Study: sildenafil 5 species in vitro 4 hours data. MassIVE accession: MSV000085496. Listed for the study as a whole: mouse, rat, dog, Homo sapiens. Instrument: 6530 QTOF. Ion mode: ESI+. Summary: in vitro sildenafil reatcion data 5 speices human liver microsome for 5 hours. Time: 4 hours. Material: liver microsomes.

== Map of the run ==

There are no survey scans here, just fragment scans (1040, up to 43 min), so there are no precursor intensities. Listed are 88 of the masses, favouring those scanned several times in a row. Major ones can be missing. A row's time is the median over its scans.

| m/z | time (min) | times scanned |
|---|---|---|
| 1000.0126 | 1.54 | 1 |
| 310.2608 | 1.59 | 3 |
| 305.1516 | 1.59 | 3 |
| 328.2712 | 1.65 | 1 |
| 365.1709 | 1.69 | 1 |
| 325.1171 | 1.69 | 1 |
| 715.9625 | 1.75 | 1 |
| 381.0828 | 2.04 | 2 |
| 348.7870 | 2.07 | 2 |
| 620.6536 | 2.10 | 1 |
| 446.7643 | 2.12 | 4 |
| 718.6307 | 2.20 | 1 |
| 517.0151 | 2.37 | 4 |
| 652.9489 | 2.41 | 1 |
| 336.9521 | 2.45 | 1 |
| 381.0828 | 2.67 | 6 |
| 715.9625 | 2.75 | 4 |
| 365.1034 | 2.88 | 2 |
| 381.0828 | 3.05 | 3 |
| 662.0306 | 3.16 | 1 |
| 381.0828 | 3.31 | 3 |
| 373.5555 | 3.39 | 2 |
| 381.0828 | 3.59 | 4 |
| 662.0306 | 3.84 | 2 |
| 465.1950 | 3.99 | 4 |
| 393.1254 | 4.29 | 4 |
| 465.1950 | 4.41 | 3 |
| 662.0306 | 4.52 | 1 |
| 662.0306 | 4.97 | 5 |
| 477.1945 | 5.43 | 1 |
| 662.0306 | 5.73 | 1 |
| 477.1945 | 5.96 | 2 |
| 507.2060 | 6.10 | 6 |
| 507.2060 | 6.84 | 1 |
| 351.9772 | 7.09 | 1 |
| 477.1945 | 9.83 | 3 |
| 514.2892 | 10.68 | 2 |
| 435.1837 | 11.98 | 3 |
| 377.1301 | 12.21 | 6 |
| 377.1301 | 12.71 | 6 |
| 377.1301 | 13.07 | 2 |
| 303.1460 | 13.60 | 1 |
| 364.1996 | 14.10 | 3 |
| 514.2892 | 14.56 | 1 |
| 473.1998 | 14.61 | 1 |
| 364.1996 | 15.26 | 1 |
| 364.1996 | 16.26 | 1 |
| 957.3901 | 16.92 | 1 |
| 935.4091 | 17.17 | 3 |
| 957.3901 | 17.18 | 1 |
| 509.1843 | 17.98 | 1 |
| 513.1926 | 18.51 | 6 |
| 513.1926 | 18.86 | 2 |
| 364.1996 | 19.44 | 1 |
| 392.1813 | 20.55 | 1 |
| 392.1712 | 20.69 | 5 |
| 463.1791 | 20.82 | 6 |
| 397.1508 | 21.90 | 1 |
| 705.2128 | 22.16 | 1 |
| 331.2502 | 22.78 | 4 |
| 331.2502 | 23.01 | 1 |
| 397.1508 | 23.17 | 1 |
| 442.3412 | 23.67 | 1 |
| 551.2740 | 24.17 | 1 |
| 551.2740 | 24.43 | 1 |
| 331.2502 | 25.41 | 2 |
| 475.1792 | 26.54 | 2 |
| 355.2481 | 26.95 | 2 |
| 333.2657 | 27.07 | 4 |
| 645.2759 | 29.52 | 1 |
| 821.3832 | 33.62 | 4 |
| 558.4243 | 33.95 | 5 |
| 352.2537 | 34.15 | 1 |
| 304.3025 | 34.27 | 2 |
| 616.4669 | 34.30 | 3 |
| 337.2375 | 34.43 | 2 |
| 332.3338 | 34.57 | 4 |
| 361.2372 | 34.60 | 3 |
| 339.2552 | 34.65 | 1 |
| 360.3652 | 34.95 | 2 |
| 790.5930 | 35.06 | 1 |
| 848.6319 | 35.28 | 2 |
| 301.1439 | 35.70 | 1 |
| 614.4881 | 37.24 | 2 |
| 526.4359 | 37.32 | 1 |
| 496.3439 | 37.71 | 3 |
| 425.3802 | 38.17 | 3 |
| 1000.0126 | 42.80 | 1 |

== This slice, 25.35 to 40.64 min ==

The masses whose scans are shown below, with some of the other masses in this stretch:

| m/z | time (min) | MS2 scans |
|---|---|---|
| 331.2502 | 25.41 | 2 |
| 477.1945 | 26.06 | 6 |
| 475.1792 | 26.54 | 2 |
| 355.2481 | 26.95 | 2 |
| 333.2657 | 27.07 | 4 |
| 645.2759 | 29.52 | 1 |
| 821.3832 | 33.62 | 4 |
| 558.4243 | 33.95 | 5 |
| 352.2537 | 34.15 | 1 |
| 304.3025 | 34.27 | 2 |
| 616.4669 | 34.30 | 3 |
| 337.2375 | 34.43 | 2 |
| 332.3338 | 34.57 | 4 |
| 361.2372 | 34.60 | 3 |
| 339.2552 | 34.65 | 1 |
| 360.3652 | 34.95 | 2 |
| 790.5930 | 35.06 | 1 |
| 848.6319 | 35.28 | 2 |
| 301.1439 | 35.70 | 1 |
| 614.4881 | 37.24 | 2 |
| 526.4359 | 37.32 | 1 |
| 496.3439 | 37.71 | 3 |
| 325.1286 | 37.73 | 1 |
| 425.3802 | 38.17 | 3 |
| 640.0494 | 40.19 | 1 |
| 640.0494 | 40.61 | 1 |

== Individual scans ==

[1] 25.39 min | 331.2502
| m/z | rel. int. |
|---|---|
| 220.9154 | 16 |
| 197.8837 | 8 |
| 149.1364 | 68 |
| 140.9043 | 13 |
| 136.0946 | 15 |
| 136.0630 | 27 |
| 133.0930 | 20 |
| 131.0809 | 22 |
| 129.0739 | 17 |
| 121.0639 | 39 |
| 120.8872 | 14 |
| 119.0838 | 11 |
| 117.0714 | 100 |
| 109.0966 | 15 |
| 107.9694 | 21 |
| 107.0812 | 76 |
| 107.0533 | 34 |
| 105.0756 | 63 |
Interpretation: Ion formula probably C18H35O5+. A better scan would help confirm this. Some main peaks are unassigned, so the spectrum may be mixed.

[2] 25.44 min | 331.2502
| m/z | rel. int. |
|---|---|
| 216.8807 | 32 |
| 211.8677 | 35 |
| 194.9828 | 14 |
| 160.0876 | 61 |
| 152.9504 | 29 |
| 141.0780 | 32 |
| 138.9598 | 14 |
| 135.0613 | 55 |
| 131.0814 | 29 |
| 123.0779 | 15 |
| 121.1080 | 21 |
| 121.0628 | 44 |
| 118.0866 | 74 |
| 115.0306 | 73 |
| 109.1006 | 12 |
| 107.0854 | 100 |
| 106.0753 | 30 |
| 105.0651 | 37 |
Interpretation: Ion formula probably C18H35O5+. A better scan would help confirm this. Some main peaks are unassigned, so the spectrum may be mixed.

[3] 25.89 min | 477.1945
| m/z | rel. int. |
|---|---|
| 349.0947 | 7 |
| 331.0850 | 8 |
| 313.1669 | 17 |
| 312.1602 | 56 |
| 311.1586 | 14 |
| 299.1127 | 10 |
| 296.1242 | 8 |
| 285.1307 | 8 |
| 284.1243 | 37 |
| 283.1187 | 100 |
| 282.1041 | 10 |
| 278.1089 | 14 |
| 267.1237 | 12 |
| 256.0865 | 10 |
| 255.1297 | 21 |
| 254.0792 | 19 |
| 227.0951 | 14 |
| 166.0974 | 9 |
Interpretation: Ion formula probably C21H29N6O5S+.
Peak formulas, by exact mass:
  166.0974: C8H12N3O+
  227.0951: C8H19O5S+
  255.1297: C13H21NO2S+•
  256.0865: C9H14N5O2S+
  278.1089: C12H16N5OS+
  282.1041: C19H12N3+
  283.1187: C7H19N6O4S+
  311.1586: C19H23N2S+
Possible structures for C21H28N6O5S [M+H]+ (probability):
  CCCc1nc(C)c2c(=O)[nH]c(-c3cc(S(=O)(=O)NCCNC(C)=O)ccc3OCC)nn12 (in silico): 0.11
  CCOc1ccc(S(=O)(=O)N2CC[N+]([O-])(CC)CC2)cc1-c1nn2c(C)nc(C)c2c(=O)[nH]1 (in silico): 0.03
  something else: 0.86

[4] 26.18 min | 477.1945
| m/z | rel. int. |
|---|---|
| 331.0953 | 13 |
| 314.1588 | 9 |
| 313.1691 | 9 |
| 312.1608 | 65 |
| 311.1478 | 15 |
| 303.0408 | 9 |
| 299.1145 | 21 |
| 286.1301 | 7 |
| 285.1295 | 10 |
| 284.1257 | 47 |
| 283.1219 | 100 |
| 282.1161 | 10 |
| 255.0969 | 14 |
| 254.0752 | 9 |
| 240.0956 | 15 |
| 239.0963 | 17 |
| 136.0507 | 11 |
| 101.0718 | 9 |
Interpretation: Ion formula probably C21H29N6O5S+.
Peak formulas, by exact mass:
  101.0718: C4H9N2O+
  136.0507: C6H6N3O+
  254.0752: C14H12N3S+
  283.1219: C17H17NO3+•
  331.0953: C11H17N5O5S+•
Possible structures for C21H28N6O5S [M+H]+ (probability):
  CCCc1nc(C)c2c(=O)[nH]c(-c3cc(S(=O)(=O)NCCNC(C)=O)ccc3OCC)nn12 (in silico): 0.10
  something else: 0.90

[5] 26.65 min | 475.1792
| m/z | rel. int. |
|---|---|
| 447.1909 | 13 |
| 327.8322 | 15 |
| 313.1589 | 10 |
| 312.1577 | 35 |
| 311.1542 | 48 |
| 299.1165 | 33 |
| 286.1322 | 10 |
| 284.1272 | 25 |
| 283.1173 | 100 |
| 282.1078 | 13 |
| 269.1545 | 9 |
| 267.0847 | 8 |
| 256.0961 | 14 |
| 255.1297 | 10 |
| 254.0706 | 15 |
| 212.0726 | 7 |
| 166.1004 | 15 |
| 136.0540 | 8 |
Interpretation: [M+H]+ of C21H26N6O5S; best candidate, uncertain: CCCc1nc(C)c2c(=O)[nH]c(-c3cc(S(=O)(=O)N4CCNC(=O)C4)ccc3OCC)nn12.
Peak formulas, by exact mass:
  136.0540: C3H10N3OS+
  254.0706: C14H10N2O3+•
  255.1297: C13H21NO2S+•
  283.1173: C12H17N3O5+•
  299.1165: C17H17NO4+•
  311.1542: C14H23N4O2S+
Possible structures for C21H26N6O5S [M+H]+ (probability):
  CCCc1nc(C)c2c(=O)[nH]c(-c3cc(S(=O)(=O)N4CCNC(=O)C4)ccc3OCC)nn12: 0.68
  something else: 0.32

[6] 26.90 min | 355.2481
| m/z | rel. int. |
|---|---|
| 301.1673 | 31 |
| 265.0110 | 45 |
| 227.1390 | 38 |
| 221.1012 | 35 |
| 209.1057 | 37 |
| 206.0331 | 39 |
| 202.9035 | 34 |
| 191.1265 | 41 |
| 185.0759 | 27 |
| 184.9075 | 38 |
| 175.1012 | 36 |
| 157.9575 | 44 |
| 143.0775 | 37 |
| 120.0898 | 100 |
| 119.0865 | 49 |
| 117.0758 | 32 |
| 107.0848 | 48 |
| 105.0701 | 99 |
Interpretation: Ion formula probably C20H35O5+. A better scan would help confirm this. Some main peaks are unassigned, so the spectrum may be mixed.

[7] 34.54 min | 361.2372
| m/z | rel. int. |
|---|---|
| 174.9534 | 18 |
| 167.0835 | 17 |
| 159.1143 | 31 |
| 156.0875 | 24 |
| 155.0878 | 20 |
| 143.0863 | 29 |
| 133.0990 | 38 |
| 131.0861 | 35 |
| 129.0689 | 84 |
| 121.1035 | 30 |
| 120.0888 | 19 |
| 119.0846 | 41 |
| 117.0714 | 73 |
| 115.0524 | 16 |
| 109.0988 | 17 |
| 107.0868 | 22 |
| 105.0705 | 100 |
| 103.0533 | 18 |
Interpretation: Ion formula probably C22H33O4+. Some main peaks are unassigned, so the spectrum may be mixed.

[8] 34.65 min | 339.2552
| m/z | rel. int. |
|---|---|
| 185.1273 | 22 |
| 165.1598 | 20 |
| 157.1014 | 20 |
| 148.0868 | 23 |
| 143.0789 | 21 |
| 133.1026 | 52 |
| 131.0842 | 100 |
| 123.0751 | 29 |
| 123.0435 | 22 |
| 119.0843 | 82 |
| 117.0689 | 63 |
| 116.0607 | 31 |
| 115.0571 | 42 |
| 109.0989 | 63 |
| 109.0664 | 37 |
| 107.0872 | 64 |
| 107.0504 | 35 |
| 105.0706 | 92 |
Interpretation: C20H35O4+; most likely C20H34O4 as [M+H]+. No structure assigned.

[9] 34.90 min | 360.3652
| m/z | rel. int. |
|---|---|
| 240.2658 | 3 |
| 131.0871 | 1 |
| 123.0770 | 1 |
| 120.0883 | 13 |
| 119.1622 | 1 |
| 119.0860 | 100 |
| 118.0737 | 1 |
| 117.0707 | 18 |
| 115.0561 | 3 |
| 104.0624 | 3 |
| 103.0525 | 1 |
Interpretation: [M]+ of C25H46N; a weak lead is (4-ethylphenyl)methyl-dimethyl-tetradecylazanium, CCCCCCCCCCCCCC[N+](C)(C)Cc1ccc(CC)cc1 or something close to it.
Peak formulas, by exact mass:
  117.0707: C9H9+
  119.0860: C9H11+

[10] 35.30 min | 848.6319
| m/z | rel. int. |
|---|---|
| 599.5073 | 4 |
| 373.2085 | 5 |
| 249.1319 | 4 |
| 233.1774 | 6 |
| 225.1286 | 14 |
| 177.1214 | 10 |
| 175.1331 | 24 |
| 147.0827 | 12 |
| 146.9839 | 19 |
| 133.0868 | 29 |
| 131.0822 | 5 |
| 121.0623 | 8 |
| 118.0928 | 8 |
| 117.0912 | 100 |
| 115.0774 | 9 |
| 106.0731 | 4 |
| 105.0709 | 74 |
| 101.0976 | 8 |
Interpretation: [M+NH4]+ of C42H86O15; best candidate, uncertain: CC(O)COC(C)COC(C)COC(C)COC(C)COC(C)COC(C)COC(C)COC(C)COC(C)COC(C)COC(C)COC(C)COC(C)CO.
Peak formulas, by exact mass:
  105.0709: C8H9+
  117.0912: C6H13O2+
  133.0868: C6H13O3+
  175.1331: C9H19O3+
  225.1286: C16H17O+
  373.2085: C15H33O10+
Possible structures for C42H86O15 [M+NH4]+ (probability):
  CC(O)COC(C)COC(C)COC(C)COC(C)COC(C)COC(C)COC(C)COC(C)COC(C)COC(C)COC(C)COC(C)COC(C)CO: 0.68
  OCCCOCCCOCCCOCCCOCCCOCCCOCCCOCCCOCCCOCCCOCCCOCCCOCCCOCCCO: 0.05
  something else: 0.27

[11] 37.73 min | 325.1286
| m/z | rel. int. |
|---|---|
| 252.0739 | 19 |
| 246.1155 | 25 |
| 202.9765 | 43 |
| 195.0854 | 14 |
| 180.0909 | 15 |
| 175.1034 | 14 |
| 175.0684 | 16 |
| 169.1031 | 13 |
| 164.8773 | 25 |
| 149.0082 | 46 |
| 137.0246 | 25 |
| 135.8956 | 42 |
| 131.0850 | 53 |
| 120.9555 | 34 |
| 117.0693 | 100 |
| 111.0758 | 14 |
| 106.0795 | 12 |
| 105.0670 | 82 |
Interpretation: Ion formula probably C16H21O7+. Some main peaks are unassigned, so the spectrum may be mixed.

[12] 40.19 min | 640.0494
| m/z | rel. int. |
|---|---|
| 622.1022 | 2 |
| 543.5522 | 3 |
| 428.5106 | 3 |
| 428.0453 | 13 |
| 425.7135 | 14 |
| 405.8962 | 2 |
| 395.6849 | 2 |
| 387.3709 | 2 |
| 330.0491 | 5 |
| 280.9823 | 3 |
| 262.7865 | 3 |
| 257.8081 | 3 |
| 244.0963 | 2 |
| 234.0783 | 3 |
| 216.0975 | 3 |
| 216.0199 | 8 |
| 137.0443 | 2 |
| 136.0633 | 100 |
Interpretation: Ion formula probably C15H25N5O17P3+. Class: Purine nucleotides.
Possible structures for C15H24N5O17P3 [M+H]+ (probability):
  Nc1ncnc2c1ncn2C1OC(COP(=O)(O)OP(=O)(O)OCC(O)C(O)C(O)C=O)C(O)C1OP(=O)(O)O: 0.15
  ADP-ribose 1''-phosphate, Nc1ncnc2c1ncn2C1OC(COP(=O)(O)OP(=O)(O)OCC2OC(OP(=O)(O)O)C(O)C2O)C(O)C1O: 0.04
  something else: 0.81

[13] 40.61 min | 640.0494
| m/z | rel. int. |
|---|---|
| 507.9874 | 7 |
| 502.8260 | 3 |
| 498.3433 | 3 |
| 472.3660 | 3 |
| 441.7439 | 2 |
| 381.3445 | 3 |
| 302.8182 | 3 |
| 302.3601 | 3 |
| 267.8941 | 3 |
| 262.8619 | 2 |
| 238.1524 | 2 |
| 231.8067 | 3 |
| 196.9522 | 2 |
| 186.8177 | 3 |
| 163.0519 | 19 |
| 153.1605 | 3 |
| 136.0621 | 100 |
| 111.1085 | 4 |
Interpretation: [M+H]+ of C15H24N5O17P3; a weak lead is Nc1ncnc2c1ncn2C1OC(COP(=O)(O)OP(=O)(O)OCC(O)C(O)C(O)C=O)C(O)C1OP(=O)(O)O or something close to it. A better scan would help confirm this.
Peak formulas, by exact mass:
  136.0621: C5H6N5+
  163.0519: C6H12O3P+
Possible structures for C15H24N5O17P3 [M+H]+ (probability):
  Nc1ncnc2c1ncn2C1OC(COP(=O)(O)OP(=O)(O)OCC(O)C(O)C(O)C=O)C(O)C1OP(=O)(O)O: 0.11
  Nc1ncnc2c1ncn2C1OC(COP(=O)(O)OP(=O)(O)OCC2OC(O)C(O)C2O)C(O)C1OP(=O)(O)O: 0.04
  ADP-ribose 2'-phosphate, Nc1ncnc2c1ncn2C1OC(COP(=O)(O)OP(=O)(O)OC2OC(CO)C(O)C2O)C(O)C1OP(=O)(O)O: 0.03
  something else: 0.82

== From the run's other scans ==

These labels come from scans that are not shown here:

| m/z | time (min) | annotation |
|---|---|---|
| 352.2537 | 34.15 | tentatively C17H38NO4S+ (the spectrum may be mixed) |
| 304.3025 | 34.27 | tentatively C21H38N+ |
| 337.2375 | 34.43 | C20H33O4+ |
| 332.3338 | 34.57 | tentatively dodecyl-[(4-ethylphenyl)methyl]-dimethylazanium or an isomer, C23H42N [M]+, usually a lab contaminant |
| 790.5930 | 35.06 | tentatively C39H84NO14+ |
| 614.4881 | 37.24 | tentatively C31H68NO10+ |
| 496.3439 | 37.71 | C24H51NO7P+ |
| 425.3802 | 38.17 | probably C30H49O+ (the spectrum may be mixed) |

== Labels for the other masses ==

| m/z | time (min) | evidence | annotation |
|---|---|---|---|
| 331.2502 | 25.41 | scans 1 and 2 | tentatively C18H35O5+ (the spectrum may be mixed) |
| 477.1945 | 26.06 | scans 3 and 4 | tentatively C21H29N6O5S+ |
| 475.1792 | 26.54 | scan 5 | tentatively CCCc1nc(C)c2c(=O)[nH]c(-c3cc(S(=O)(=O)N4CCNC(=O)C4)ccc3OCC)nn12, C21H26N6O5S [M+H]+ |
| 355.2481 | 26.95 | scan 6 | tentatively C20H35O5+ (the spectrum may be mixed) |
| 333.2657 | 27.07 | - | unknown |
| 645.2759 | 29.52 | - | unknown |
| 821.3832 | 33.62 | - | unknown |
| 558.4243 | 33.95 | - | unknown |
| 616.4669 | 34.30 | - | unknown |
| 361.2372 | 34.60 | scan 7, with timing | tentatively C22H33O4+ (the spectrum may be mixed), though it may just be [M+Na]+ of the molecule that gives 339.2552 (C20H34O4) |
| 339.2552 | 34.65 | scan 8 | probably C20H34O4 [M+H]+ |
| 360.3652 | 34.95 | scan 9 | tentatively (4-ethylphenyl)methyl-dimethyl-tetradecylazanium or an isomer, C25H46N [M]+, usually a lab contaminant |
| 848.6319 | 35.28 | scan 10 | tentatively CC(O)COC(C)COC(C)COC(C)COC(C)COC(C)COC(C)COC(C)COC(C)COC(C)COC(C)COC(C)COC(C)COC(C)CO, C42H86O15 [M+NH4]+, usually a lab contaminant |
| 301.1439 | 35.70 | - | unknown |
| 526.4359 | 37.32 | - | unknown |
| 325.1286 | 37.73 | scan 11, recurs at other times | tentatively C16H21O7+ (the spectrum may be mixed) (perhaps background, or a peak's tail) |
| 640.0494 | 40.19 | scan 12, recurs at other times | tentatively C15H25N5O17P3+ (perhaps background, or a peak's tail) |
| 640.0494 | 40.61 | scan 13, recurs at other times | tentatively Nc1ncnc2c1ncn2C1OC(COP(=O)(O)OP(=O)(O)OCC(O)C(O)C(O)C=O)C(O)C1OP(=O)(O)O or an isomer, C15H24N5O17P3 [M+H]+ (perhaps background, or a peak's tail) |